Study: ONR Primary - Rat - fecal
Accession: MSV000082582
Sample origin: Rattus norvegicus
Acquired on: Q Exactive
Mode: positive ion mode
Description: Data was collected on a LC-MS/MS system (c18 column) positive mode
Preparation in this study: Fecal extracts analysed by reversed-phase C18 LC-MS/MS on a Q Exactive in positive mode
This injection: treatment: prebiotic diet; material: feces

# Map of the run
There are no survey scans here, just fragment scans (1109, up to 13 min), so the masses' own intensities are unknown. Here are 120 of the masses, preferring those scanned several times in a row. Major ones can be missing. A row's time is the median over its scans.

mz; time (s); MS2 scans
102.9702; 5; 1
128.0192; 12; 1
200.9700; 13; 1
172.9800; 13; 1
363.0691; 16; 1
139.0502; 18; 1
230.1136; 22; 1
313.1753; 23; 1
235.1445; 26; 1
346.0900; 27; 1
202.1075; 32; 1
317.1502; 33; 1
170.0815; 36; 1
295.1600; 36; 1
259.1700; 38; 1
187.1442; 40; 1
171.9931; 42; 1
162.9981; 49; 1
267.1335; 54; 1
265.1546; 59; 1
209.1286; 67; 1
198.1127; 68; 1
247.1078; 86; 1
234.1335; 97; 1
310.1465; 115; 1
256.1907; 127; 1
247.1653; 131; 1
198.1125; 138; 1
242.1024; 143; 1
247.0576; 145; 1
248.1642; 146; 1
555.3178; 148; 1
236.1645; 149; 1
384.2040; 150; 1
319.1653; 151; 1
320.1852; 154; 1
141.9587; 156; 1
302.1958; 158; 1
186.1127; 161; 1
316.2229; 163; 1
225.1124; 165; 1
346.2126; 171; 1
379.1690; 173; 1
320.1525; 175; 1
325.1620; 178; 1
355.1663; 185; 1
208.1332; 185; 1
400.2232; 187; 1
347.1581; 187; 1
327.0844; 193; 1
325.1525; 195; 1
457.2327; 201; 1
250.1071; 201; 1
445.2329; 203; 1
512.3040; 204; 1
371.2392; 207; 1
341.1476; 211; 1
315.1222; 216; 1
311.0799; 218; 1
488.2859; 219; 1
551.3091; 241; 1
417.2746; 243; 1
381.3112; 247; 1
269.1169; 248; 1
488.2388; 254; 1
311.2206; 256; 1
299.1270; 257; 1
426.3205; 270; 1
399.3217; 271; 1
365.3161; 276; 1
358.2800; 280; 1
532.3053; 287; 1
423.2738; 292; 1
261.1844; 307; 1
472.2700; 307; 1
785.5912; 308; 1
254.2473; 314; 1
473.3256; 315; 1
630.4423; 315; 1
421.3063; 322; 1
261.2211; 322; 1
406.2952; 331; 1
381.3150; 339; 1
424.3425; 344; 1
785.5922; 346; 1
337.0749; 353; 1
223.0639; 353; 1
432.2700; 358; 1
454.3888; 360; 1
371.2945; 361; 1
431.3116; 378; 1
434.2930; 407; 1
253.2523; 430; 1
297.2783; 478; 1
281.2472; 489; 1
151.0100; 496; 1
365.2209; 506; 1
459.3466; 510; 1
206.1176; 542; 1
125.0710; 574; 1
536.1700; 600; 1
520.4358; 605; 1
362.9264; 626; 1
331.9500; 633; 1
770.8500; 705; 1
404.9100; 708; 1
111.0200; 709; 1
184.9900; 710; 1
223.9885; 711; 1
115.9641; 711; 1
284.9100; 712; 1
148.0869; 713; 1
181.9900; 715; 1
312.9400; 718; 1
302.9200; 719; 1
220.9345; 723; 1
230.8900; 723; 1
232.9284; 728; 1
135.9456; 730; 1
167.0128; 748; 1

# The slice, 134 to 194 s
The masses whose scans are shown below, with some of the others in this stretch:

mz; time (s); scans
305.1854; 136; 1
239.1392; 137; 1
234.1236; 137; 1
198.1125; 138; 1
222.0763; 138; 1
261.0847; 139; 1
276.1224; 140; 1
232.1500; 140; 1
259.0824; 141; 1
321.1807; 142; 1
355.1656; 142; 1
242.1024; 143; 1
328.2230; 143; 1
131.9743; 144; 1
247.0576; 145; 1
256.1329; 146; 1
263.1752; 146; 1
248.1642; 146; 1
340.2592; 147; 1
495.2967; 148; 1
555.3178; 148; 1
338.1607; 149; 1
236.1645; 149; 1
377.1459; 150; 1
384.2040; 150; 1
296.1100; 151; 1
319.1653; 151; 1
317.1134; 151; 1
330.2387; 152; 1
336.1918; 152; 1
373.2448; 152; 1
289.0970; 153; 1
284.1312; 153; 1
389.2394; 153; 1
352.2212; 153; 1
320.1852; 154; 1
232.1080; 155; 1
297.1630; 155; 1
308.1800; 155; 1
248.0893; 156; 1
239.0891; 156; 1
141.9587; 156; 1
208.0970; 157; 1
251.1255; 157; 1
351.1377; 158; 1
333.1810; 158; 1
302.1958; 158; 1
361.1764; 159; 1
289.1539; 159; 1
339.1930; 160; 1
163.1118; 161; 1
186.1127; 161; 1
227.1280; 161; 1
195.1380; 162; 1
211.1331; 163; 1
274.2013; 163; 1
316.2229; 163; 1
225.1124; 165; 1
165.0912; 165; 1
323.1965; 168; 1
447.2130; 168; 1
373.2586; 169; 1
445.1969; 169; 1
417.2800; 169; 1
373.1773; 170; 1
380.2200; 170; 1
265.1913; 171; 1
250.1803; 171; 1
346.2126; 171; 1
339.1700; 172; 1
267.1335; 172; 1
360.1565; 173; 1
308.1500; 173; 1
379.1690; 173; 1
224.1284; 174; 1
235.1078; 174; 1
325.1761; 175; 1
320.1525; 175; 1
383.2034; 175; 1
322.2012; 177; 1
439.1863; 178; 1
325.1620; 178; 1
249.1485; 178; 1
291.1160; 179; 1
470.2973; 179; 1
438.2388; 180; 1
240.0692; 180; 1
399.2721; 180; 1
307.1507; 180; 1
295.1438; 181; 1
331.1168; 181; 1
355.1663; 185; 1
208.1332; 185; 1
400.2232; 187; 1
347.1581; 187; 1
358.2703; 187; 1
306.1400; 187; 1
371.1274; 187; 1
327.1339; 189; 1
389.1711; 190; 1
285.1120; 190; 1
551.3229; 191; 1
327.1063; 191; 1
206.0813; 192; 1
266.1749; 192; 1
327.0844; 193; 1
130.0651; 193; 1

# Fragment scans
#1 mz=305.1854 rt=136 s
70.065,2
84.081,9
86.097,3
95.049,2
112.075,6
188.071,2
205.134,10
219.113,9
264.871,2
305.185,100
Ion formula C17H25N2O3+; adduct and structure open. Estimated probability 0.95.
Fragment ions: m/z 70.065 C4H8N+; m/z 84.081 C5H10N+; m/z 86.097 C5H12N+; m/z 95.049 C6H7O+; m/z 112.075 C6H10NO+ (loss of C11H15NO2); m/z 188.071 C11H10NO2+ (loss of C6H15NO); m/z 205.134 C12H17N2O+ (loss of C5H8O2); m/z 219.113 C12H15N2O2+ (loss of C5H10O); m/z 305.185 precursor

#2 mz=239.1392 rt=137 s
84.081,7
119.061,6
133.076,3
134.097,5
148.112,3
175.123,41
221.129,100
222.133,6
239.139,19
Likely formula C12H18N2O3 ([M+H]+, ion C12H19N2O3+). Estimated probability 0.96.
Fragment ions: m/z 84.081 C5H10N+ (loss of C7H9NO3); m/z 119.061 C7H7N2+ (loss of C5H12O3); m/z 134.097 C9H12N+ (loss of C3H7NO3); m/z 175.123 C11H15N2+ (loss of CH2O2 + H2O); m/z 221.129 C12H17N2O2+ (loss of H2O); m/z 239.139 precursor

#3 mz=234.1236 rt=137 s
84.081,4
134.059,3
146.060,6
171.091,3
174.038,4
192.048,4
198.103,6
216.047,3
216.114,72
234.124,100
Best ion formula, uncertain: C12H16N3O2+. Estimated probability 0.62.
Fragment ions: m/z 84.081 C5H10N+ (loss of C7H6N2O2); m/z 146.060 C9H8NO+ (loss of C3H8N2O); m/z 171.091 C11H11N2+ (loss of CH5NO2); m/z 198.103 C12H12N3+ (loss of 2 H2O); m/z 216.114 C12H14N3O+ (loss of H2O); m/z 234.124 precursor

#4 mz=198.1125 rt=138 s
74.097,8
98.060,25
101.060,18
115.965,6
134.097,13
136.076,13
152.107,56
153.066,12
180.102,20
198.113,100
Ion formula C10H16NO3+; adduct and structure open. Estimated probability 1.00.
Fragment ions: m/z 74.097 C4H12N+ (loss of C6H4O3); m/z 98.060 C5H8NO+ (loss of C5H8O2); m/z 101.060 C5H9O2+ (loss of C5H7NO); m/z 134.097 C9H12N+ (loss of CH2O2 + H2O); m/z 136.076 C8H10NO+ (loss of C2H6O2); m/z 152.107 C9H14NO+ (loss of CH2O2); m/z 180.102 C10H14NO2+ (loss of H2O); m/z 198.113 precursor

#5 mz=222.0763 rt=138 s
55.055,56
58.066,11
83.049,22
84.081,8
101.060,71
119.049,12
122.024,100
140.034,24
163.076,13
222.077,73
Ion formula C11H12NO4+; adduct and structure open. This ion alone may not settle the call. Estimated probability 0.91.
Fragment ions: m/z 55.055 C4H7+ (loss of C7H5NO4); m/z 58.066 C3H8N+ (loss of C8H4O4); m/z 83.049 C5H7O+ (loss of C6H5NO3); m/z 101.060 C5H9O2+ (loss of C6H3NO2); m/z 119.049 C8H7O+ (loss of C3H5NO3); m/z 122.024 C6H4NO2+ (loss of C5H8O2); m/z 140.034 C6H6NO3+ (loss of C5H6O); m/z 163.076 C10H11O2+ (loss of CHNO2); m/z 222.077 precursor

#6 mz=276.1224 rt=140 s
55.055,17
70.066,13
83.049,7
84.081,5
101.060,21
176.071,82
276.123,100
Ion formula C15H18NO4+; adduct and structure open. Estimated probability 0.99.
Fragment ions: m/z 55.055 C4H7+; m/z 70.066 C4H8N+; m/z 83.049 C5H7O+ (loss of C10H11NO3); m/z 84.081 C5H10N+ (loss of C10H8O4); m/z 101.060 C5H9O2+ (loss of C10H9NO2); m/z 176.071 C10H10NO2+ (loss of C5H8O2); m/z 276.123 precursor

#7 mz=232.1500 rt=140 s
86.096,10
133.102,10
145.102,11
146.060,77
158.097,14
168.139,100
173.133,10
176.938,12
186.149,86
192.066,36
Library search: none. Formula: undetermined.

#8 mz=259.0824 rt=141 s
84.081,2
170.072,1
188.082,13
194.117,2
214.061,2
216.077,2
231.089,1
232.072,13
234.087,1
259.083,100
Likely formula C12H10N4O3 ([M+H]+, ion C12H11N4O3+). Estimated probability 0.97.
Ranked candidates for C12H10N4O3 [M+H]+: 8-methoxy-7-methyl-1H-benzo[g]pteridine-2,4-dione, COc1cc2nc3[nH]c(=O)[nH]c(=O)c3nc2cc1C: 0.09; 11-hydroxylumichrome, Cc1cc2nc3[nH]c(=O)[nH]c(=O)c3nc2cc1CO: 0.07; not listed: 0.84
Fragment ions: m/z 170.072 C10H8N3+ (loss of C2H3NO3); m/z 188.082 C10H10N3O+ (loss of C2HNO2); m/z 214.061 C11H8N3O2+ (loss of CH3NO); m/z 216.077 C11H10N3O2+ (loss of HNCO); m/z 231.089 C11H11N4O2+ (loss of CO); m/z 232.072 C11H10N3O3+ (loss of HCN); m/z 259.083 precursor

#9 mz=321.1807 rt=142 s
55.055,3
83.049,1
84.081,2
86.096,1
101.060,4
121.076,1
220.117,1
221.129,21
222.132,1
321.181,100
Level 4: C17H24N2O4 | [M+H]+.
Fragment ions: m/z 55.055 C4H7+; m/z 83.049 C5H7O+; m/z 84.081 C5H10N+; m/z 86.096 C5H12N+; m/z 101.060 C5H9O2+; m/z 121.076 C7H9N2+; m/z 221.129 C12H17N2O2+ (loss of C5H8O2); m/z 321.181 precursor

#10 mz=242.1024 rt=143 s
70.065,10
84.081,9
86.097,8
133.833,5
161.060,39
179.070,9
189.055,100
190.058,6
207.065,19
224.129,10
Ion formula C11H16NO5+; adduct and structure open. Estimated probability 1.00.
Fragment ions: m/z 161.060 C10H9O2+; m/z 179.070 C10H11O3+ (loss of CH5NO2); m/z 189.055 C11H9O3+ (loss of 2 H2O + NH3); m/z 207.065 C11H11O4+ (loss of H2O + NH3)

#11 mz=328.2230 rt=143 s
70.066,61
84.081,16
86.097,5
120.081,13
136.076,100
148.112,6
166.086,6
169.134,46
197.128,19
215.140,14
Likely formula C16H29N3O4 ([M+H]+, ion C16H30N3O4+). Estimated probability 0.97.
Ranked candidates for C16H29N3O4 [M+H]+: Pro-Val-Ile, CCC(C)C(NC(=O)C(NC(=O)C1CCCN1)C(C)C)C(=O)O: 0.08; Diprotin B, CC(C)CC(NC(=O)C1CCCN1C(=O)C(N)C(C)C)C(=O)O: 0.05; not listed: 0.87
Fragment ions: m/z 70.066 C4H8N+; m/z 84.081 C5H10N+; m/z 86.097 C5H12N+; m/z 120.081 C8H10N+; m/z 136.076 C8H10NO+ (loss of C8H20N2O3); m/z 148.112 C10H14N+ (loss of C6H16N2O4); m/z 166.086 C9H12NO2+ (loss of C7H18N2O2); m/z 169.134 C9H17N2O+ (loss of C7H13NO3); m/z 197.128 C10H17N2O2+ (loss of C6H13NO2); m/z 215.140 C10H19N2O3+ (loss of C6H11NO)

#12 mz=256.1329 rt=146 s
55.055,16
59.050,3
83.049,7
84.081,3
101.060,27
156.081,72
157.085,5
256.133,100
Likely formula C16H18NO2 ([M]+, ion C16H18NO2+). Estimated probability 0.94.
Ranked candidates for C16H18NO2 [M]+: O=C(O)CCCC[n+]1ccc(-c2ccccc2)cc1 (in silico): 0.18; O=C(O)CCCC[n+]1cccc(-c2ccccc2)c1 (in silico): 0.03; not listed: 0.79
Fragment ions: m/z 55.055 C4H7+; m/z 83.049 C5H7O+ (loss of C11H11NO); m/z 84.081 C5H10N+ (loss of C11H8O2); m/z 101.060 C5H9O2+ (loss of C11H9N); m/z 156.081 C11H10N+ (loss of C5H8O2); m/z 256.133 precursor

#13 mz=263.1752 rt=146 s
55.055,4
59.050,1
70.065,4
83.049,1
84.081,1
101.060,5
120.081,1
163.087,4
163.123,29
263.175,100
Ion formula C15H23N2O2+; adduct and structure open. Estimated probability 0.96.
Ranked candidates: CN1CCCC1c1ccc[n+](CCCCC(=O)O)c1 as [M]+ (in silico): 0.10; 5-hydroxy-1-(4-phenylpiperazin-1-yl)pentan-1-one, O=C(CCCCO)N1CCN(c2ccccc2)CC1 as [M+H]+: 0.05; O=C(CCCCO)N1CCCCC1c1cccnc1 as [M+H]+ (in silico): 0.03; not listed: 0.82
Fragment ions: m/z 55.055 C4H7+; m/z 70.065 C4H8N+ (loss of C11H15NO2); m/z 83.049 C5H7O+ (loss of C10H16N2O); m/z 84.081 C5H10N+ (loss of C10H13NO2); m/z 101.060 C5H9O2+ (loss of C10H14N2); m/z 120.081 C8H10N+ (loss of C7H13NO2); m/z 163.087 C9H11N2O+ (loss of C6H12O); m/z 163.123 C10H15N2+ (loss of C5H8O2); m/z 263.175 precursor

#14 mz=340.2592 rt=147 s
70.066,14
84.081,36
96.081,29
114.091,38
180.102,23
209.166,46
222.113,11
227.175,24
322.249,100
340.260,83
Ion formula C18H34N3O3+; adduct and structure open. Estimated probability 0.92.
Fragment ions: m/z 70.066 C4H8N+; m/z 84.081 C5H10N+; m/z 96.081 C6H10N+; m/z 114.091 C6H12NO+; m/z 180.102 C10H14NO2+ (loss of C8H20N2O); m/z 209.166 C12H21N2O+ (loss of C6H13NO2); m/z 227.175 C12H23N2O2+ (loss of C6H11NO); m/z 322.249 C18H32N3O2+ (loss of H2O); m/z 340.260 precursor

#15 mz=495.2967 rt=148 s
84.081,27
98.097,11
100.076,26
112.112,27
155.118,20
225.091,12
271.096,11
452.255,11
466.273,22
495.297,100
Likely formula C28H38N4O4 ([M+H]+, ion C28H39N4O4+). Estimated probability 0.94. Likely class: Macrolactams.
Ranked candidates for C28H38N4O4 [M+H]+: O=C1CC2NCCCNCCCCN(CCCN1)C(=O)CCc1ccc(O)c(c1)Oc1ccc2cc1 (in silico): 0.17; O=C1CC2NCCCNCCCCN(CCCN1)C(=O)C(Cc1ccc(O)cc1)c1cc2ccc1O (in silico): 0.03; not listed: 0.80
Fragment ions: m/z 84.081 C5H10N+; m/z 98.097 C6H12N+; m/z 100.076 C5H10NO+; m/z 112.112 C7H14N+; m/z 155.118 C8H15N2O+; m/z 225.091 C15H13O2+; m/z 271.096 C16H15O4+; m/z 452.255 C26H34N3O4+ (loss of C2H5N); m/z 466.273 C27H36N3O4+ (loss of CH3N); m/z 495.297 precursor

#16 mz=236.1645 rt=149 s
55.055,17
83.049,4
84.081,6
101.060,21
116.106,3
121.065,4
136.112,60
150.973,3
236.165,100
Ion formula C14H22NO2+; adduct and structure open. Estimated probability 1.00.
Fragment ions: m/z 55.055 C4H7+ (loss of C10H15NO2); m/z 83.049 C5H7O+ (loss of C9H15NO); m/z 84.081 C5H10N+ (loss of C9H12O2); m/z 101.060 C5H9O2+ (loss of C9H13N); m/z 121.065 C8H9O+ (loss of C6H13NO); m/z 136.112 C9H14N+ (loss of C5H8O2); m/z 236.165 precursor

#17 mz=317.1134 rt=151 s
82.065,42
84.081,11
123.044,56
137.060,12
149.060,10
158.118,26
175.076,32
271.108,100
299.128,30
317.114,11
Best ion formula, uncertain: C16H17N2O5+. Estimated probability 0.68.
Fragment ions: m/z 82.065 C5H8N+; m/z 84.081 C5H10N+; m/z 123.044 C7H7O2+ (loss of C9H10N2O3); m/z 137.060 C8H9O2+ (loss of C8H8N2O3); m/z 149.060 C9H9O2+ (loss of C7H8N2O3); m/z 175.076 C11H11O2+ (loss of C5H6N2O3); m/z 271.108 C15H15N2O3+ (loss of CH2O2); m/z 317.114 precursor

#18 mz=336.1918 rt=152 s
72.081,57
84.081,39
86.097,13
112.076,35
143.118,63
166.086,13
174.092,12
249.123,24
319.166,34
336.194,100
Best ion formula, uncertain: C17H26N3O4+. Estimated probability 0.50.
Fragment ions: m/z 72.081 C4H10N+; m/z 84.081 C5H10N+; m/z 86.097 C5H12N+; m/z 112.076 C6H10NO+; m/z 143.118 C7H15N2O+ (loss of C10H11NO3); m/z 166.086 C9H12NO2+ (loss of C8H14N2O2); m/z 174.092 C11H12NO+ (loss of C6H14N2O3); m/z 249.123 C13H17N2O3+ (loss of C4H9NO); m/z 319.166 C17H23N2O4+ (loss of NH3); m/z 336.194 precursor

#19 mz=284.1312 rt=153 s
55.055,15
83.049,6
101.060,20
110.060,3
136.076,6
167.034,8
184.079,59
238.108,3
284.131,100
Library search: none. Tentative formulas, best first: C14H22NO3S+ 0.68. The first would be C14H21NO3S as [M+H]+. Under C14H22NO3S+: fragments: 184.079 C9H14NOS+, 136.076 C8H10NO+, 110.060 C6H8NO+, 101.060 C5H9O2+, 83.049 C5H7O+, 55.055 C4H7+.

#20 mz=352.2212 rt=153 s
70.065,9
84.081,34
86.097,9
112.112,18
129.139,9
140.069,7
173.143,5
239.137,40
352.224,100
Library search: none. Formula: undetermined. Low-mass fragments fit 129.139 C7H17N2+, 112.112 C7H14N+, 86.097 C5H12N+, 84.081 C5H10N+, 70.065 C4H8N+.

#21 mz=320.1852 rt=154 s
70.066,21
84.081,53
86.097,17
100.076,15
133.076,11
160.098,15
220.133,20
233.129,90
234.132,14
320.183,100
Likely formula C18H25NO4 ([M+H]+, ion C18H26NO4+). This scan alone may not settle the call. Estimated probability 0.79.
Ranked candidates for C18H25NO4 [M+H]+: CC(C)(C)OC(=O)N1CCCCC1C12CCC=C1C=CC(=O)O2: 0.08; CC(C)(C)OC(=O)N1CCCCC1C12CCC=CC1=CC(=O)O2: 0.04; Cc1ccc(CC2(C(=O)O)CCCN2C(=O)OC(C)(C)C)cc1: 0.03; not listed: 0.85
Fragment ions: m/z 70.066 C4H8N+; m/z 84.081 C5H10N+; m/z 86.097 C5H12N+; m/z 100.076 C5H10NO+; m/z 160.098 C7H14NO3+ (loss of C11H12O); m/z 220.133 C13H18NO2+ (loss of C5H8O2); m/z 320.183 precursor

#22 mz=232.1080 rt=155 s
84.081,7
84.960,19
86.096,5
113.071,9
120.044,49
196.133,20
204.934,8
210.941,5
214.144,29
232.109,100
Best ion formula, uncertain: C12H14N3O2+. This scan alone may not settle the call.

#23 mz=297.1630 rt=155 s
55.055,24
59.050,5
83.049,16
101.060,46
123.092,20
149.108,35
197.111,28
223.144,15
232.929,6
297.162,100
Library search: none. Tentative formulas, best first: C15H25N2O2S+ 0.42. Low-mass fragments fit 149.108 C9H13N2+, 123.092 C7H11N2+, 83.049 C5H7O+, 59.050 C3H7O+, 55.055 C4H7+.

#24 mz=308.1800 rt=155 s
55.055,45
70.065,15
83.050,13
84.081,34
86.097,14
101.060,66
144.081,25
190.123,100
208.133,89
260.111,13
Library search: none. Formula: undetermined. Low-mass fragments fit 144.081 C10H10N+, 86.097 C5H12N+, 84.081 C5H10N+, 83.050 C5H7O+, 70.065 C4H8N+, 55.055 C4H7+.

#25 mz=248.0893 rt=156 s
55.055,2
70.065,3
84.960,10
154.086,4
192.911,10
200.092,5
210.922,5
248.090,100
Best ion formula, uncertain: C11H15NNaO4+. This ion alone may not settle the call.

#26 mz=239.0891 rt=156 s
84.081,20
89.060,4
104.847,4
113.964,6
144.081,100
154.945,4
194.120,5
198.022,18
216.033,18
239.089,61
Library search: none. Formula: undetermined. Low-mass fragments fit 144.081 C10H10N+, 84.081 C5H10N+.

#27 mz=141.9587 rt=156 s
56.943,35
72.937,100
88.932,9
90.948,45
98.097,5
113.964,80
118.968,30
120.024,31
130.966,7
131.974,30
Likely inorganic or metal-containing ion. Estimated probability 0.80.

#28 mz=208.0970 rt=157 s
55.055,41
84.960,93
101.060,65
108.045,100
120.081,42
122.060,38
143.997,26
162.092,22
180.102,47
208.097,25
Ion formula C11H14NO3+; adduct and structure open. Estimated probability 0.99.
Ranked candidates: 5-[2-formyl-5-(hydroxymethyl)pyrrol-1-yl]pentanoic acid, O=Cc1ccc(CO)n1CCCCC(=O)O as [M+H-H2O]+ (in silico): 0.06; CC(C)C1C(=O)OCc2ccc(C=O)n21 as [M+H]+: 0.06; CC(CC(=O)O)Cn1c(C=O)ccc1CO as [M+H-H2O]+ (in silico): 0.03; not listed: 0.85
Fragment ions: m/z 55.055 C4H7+ (loss of C7H7NO3); m/z 101.060 C5H9O2+ (loss of C6H5NO); m/z 108.045 C6H6NO+ (loss of C5H8O2); m/z 120.081 C8H10N+ (loss of C3H4O3); m/z 122.060 C7H8NO+ (loss of C4H6O2); m/z 162.092 C10H12NO+ (loss of CH2O2); m/z 180.102 C10H14NO2+ (loss of CO); m/z 208.097 precursor

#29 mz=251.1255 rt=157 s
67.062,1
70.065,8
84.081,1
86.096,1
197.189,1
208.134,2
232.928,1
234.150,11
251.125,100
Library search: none. Formula: undetermined. Low-mass fragments fit 86.096 C5H12N+, 84.081 C5H10N+, 70.065 C4H8N+.

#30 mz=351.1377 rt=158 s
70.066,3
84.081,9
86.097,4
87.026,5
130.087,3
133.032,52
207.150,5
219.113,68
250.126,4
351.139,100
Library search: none. Tentative formulas, best first: C17H23N2O4S+ 0.17. Low-mass fragments fit 130.087 C6H12NO2+, 86.097 C5H12N+, 84.081 C5H10N+.

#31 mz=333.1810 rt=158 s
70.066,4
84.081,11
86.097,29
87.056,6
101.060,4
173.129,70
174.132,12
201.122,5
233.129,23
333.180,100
Best ion formula, uncertain: C18H25N2O4+. This scan alone may not settle the call. Estimated probability 0.62.
Fragment ions: m/z 70.066 C4H8N+; m/z 84.081 C5H10N+; m/z 86.097 C5H12N+; m/z 87.056 C3H7N2O+; m/z 101.060 C5H9O2+; m/z 173.129 C8H17N2O2+ (loss of C10H8O2); m/z 233.129 C13H17N2O2+ (loss of C5H8O2); m/z 333.180 precursor

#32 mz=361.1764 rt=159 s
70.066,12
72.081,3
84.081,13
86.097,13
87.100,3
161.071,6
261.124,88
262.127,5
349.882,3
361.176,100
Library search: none. Tentative formulas, best first: C19H25N2O5+ 0.36. Low-mass fragments fit 86.097 C5H12N+, 84.081 C5H10N+, 70.066 C4H8N+.

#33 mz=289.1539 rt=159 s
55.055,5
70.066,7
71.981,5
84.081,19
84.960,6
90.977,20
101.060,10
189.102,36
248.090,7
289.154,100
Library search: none. Formula: undetermined. Low-mass fragments fit 84.081 C5H10N+, 70.066 C4H8N+, 55.055 C4H7+.

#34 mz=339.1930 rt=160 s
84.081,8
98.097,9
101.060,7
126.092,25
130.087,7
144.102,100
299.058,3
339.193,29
Best ion formula, uncertain: C17H27N2O5+. This scan alone may not settle the call. Estimated probability 0.83.
Fragment ions: m/z 84.081 C5H10N+; m/z 98.097 C6H12N+; m/z 101.060 C5H9O2+; m/z 126.092 C7H12NO+; m/z 130.087 C6H12NO2+; m/z 144.102 C7H14NO2+ (loss of C10H13NO3); m/z 339.193 precursor

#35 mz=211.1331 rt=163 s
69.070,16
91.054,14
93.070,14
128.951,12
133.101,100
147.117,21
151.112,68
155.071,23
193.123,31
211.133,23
Jasmonic acid, C12H18O3, [M+H]+, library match (level 2). SMILES CCC=CCC1C(=O)CCC1CC(=O)O Stereochemistry is not determined.
Fragment ions: m/z 69.070 C5H9+ (loss of C7H10O3); m/z 91.054 C7H7+ (loss of C5H12O3); m/z 93.070 C7H9+ (loss of C5H10O3); m/z 133.101 C10H13+ (loss of C2H6O3); m/z 147.117 C11H15+ (loss of CH2O2 + H2O); m/z 151.112 C10H15O+ (loss of C2H4O2); m/z 155.071 C8H11O3+ (loss of C4H8); m/z 193.123 C12H17O2+ (loss of H2O); m/z 211.133 precursor

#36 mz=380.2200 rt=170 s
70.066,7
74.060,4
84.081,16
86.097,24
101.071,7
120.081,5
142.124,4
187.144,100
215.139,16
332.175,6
Likely formula C19H29N3O5 ([M+H]+, ion C19H30N3O5+). Estimated probability 0.98. Likely class: Polypeptides.
Ranked candidates for C19H29N3O5 [M+H]+: Thr-Ile-Phe, CCC(C)C(NC(=O)C(N)C(C)O)C(=O)NC(Cc1ccccc1)C(=O)O: 0.44; Thr-Leu-Phe, CC(C)CC(NC(=O)C(N)C(C)O)C(=O)NC(Cc1ccccc1)C(=O)O: 0.07; not listed: 0.49
Fragment ions: m/z 70.066 C4H8N+; m/z 74.060 C3H8NO+; m/z 84.081 C5H10N+; m/z 86.097 C5H12N+; m/z 101.071 C4H9N2O+; m/z 120.081 C8H10N+; m/z 187.144 C9H19N2O2+ (loss of C10H11NO3); m/z 215.139 C10H19N2O3+ (loss of C9H11NO2)

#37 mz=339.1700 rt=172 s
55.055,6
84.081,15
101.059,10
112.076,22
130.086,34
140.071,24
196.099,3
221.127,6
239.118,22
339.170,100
Best ion formula, uncertain: C20H23N2O3+. Estimated probability 0.90.
Fragment ions: m/z 55.055 C4H7+; m/z 84.081 C5H10N+; m/z 101.059 C5H9O2+; m/z 112.076 C6H10NO+; m/z 130.086 C6H12NO2+; m/z 140.071 C7H10NO2+ (loss of C13H13NO); m/z 239.118 C15H15N2O+ (loss of C5H8O2); m/z 339.170 precursor

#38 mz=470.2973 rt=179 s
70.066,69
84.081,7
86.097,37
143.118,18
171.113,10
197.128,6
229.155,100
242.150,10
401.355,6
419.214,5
Likely formula C22H39N5O6 ([M+H]+, ion C22H40N5O6+). Estimated probability 0.97.
Fragment ions: m/z 70.066 C4H8N+; m/z 84.081 C5H10N+; m/z 86.097 C5H12N+; m/z 143.118 C7H15N2O+; m/z 171.113 C8H15N2O2+; m/z 197.128 C10H17N2O2+; m/z 229.155 C11H21N2O3+; m/z 242.150 C11H20N3O3+

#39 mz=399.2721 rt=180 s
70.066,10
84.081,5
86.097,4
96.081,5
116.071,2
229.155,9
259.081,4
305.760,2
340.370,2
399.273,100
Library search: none. Formula: undetermined. Low-mass fragments fit 116.071 C5H10NO2+, 96.081 C6H10N+, 86.097 C5H12N+, 84.081 C5H10N+, 70.066 C4H8N+.

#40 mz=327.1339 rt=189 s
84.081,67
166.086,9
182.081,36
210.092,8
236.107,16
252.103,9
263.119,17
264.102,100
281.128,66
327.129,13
Likely formula C18H18N2O4 ([M+H]+, ion C18H19N2O4+). Estimated probability 0.81.
Ranked candidates for C18H18N2O4 [M+H]+: NC(CCCCN1C(=O)c2cccc3cccc(c23)C1=O)C(=O)O (in silico): 0.18; not listed: 0.82
Fragment ions: m/z 84.081 C5H10N+; m/z 166.086 C9H12NO2+ (loss of C9H7NO2); m/z 182.081 C9H12NO3+ (loss of C9H7NO); m/z 210.092 C14H12NO+ (loss of C4H7NO3); m/z 236.107 C16H14NO+ (loss of C2H5NO3); m/z 252.103 C16H14NO2+ (loss of C2H5NO2); m/z 263.119 C17H15N2O+ (loss of CH2O2 + H2O); m/z 264.102 C17H14NO2+ (loss of CH5NO2); m/z 281.128 C17H17N2O2+ (loss of CH2O2)

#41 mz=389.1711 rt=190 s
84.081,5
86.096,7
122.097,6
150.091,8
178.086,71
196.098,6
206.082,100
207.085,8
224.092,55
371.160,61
Ion formula C20H25N2O6+; adduct and structure open. Estimated probability 0.91.
Fragment ions: m/z 84.081 C5H10N+; m/z 86.096 C5H12N+; m/z 122.097 C8H12N+; m/z 150.091 C9H12NO+; m/z 178.086 C10H12NO2+; m/z 196.098 C10H14NO3+ (loss of C10H11NO3); m/z 206.082 C11H12NO3+ (loss of C9H13NO3); m/z 224.092 C11H14NO4+ (loss of C9H11NO2); m/z 371.160 C20H23N2O5+ (loss of H2O)

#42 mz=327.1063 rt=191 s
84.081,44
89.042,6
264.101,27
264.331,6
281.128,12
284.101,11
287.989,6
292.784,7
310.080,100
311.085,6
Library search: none. Tentative formulas, best first: C15H18F2N2O2P+ 0.13; C16H18ClF2N2O+ 0.10. Neutral losses: NH3 to 310.080, HNCO to 284.101. Low-mass fragments fit 84.081 C5H10N+.

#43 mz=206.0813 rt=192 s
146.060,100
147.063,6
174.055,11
Likely formula C11H11NO3 ([M+H]+, ion C11H12NO3+). Estimated probability 0.98.
Ranked candidates for C11H11NO3 [M+H]+: Methyl oxindole-3-acetate, COC(=O)CC1C(=O)Nc2ccccc21: 0.40; not listed: 0.60
Fragment ions: m/z 146.060 C9H8NO+ (loss of C2H4O2); m/z 174.055 C10H8NO2+ (loss of CH4O)

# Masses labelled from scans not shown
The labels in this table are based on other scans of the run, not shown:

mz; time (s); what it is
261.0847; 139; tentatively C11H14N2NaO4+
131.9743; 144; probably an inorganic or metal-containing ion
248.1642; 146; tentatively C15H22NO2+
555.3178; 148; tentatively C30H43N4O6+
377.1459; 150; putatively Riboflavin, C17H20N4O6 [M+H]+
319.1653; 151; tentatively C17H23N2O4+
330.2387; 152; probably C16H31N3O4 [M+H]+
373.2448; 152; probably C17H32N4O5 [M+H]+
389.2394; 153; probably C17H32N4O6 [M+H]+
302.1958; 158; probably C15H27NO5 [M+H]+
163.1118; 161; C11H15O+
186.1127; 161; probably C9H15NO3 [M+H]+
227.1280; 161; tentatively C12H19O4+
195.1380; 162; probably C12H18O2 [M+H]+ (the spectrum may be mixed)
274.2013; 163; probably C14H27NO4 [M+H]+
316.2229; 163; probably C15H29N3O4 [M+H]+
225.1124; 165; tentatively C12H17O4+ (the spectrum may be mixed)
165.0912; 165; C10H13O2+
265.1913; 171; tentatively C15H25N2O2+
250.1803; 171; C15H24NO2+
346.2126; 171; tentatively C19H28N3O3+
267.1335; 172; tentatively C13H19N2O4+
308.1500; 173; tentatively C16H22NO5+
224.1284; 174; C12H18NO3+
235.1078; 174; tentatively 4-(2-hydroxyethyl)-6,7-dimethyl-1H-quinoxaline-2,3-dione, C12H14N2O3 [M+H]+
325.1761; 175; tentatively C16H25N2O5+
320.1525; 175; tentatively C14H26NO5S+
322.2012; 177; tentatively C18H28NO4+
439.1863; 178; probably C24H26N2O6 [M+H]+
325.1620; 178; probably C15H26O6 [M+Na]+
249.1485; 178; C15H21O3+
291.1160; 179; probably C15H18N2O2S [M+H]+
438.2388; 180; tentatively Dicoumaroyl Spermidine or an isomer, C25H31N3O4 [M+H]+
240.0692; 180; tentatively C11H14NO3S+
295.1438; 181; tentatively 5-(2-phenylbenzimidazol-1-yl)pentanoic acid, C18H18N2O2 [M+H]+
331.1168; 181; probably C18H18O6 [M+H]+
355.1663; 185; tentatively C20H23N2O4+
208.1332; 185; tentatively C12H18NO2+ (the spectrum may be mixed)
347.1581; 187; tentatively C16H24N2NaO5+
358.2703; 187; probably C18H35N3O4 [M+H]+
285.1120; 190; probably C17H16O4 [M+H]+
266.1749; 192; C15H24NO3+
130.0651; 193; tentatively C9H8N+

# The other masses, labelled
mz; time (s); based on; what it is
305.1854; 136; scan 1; C17H25N2O3+
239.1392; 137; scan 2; probably C12H18N2O3 [M+H]+
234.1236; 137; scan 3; tentatively C12H16N3O2+
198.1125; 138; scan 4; C10H16NO3+
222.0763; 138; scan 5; probably C11H12NO4+
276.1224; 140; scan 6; C15H18NO4+
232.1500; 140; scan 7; unlabelled
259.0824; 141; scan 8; probably C12H10N4O3 [M+H]+
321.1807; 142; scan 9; probably C17H24N2O4 [M+H]+
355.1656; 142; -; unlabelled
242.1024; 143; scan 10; C11H16NO5+
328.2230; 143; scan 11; probably C16H29N3O4 [M+H]+
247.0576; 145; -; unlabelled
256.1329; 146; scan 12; probably C16H18NO2 [M]+
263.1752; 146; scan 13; C15H23N2O2+
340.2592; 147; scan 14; C18H34N3O3+
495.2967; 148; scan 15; probably C28H38N4O4 [M+H]+
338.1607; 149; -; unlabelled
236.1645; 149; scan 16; C14H22NO2+
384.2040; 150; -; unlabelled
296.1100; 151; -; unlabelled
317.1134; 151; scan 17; tentatively C16H17N2O5+
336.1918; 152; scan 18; tentatively C17H26N3O4+
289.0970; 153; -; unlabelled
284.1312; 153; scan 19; unlabelled
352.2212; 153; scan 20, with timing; probably [M+Na]+ of the molecule that gives 330.2387 (C16H31N3O4)
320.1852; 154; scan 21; probably C18H25NO4 [M+H]+
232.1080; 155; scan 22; tentatively C12H14N3O2+
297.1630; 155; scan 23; unlabelled
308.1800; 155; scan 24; unlabelled
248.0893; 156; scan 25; tentatively C11H15NNaO4+
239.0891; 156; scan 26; unlabelled
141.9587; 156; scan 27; probably an inorganic or metal-containing ion
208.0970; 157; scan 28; C11H14NO3+
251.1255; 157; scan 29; unlabelled
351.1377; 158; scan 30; unlabelled
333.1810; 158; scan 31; tentatively C18H25N2O4+
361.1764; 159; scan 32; unlabelled
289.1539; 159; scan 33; unlabelled
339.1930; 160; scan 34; tentatively C17H27N2O5+
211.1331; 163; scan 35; putatively Jasmonic acid, C12H18O3 [M+H]+
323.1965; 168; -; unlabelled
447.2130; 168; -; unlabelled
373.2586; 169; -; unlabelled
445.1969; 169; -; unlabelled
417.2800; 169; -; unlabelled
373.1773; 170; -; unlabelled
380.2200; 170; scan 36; probably C19H29N3O5 [M+H]+
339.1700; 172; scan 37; tentatively C20H23N2O3+
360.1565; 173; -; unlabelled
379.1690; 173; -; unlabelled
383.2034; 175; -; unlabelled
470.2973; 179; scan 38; probably C22H39N5O6 [M+H]+
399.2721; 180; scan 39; unlabelled
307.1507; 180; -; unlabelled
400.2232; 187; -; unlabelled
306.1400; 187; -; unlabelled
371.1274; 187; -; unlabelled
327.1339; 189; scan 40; probably C18H18N2O4 [M+H]+
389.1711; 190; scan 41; C20H25N2O6+
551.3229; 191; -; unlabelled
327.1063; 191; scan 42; unlabelled
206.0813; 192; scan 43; probably C11H11NO3 [M+H]+
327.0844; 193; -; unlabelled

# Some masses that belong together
- At 152 s, 2 masses probably come from one molecule, C16H31N3O4: 330.2387 [M+H]+ and 352.2212 [M+Na]+.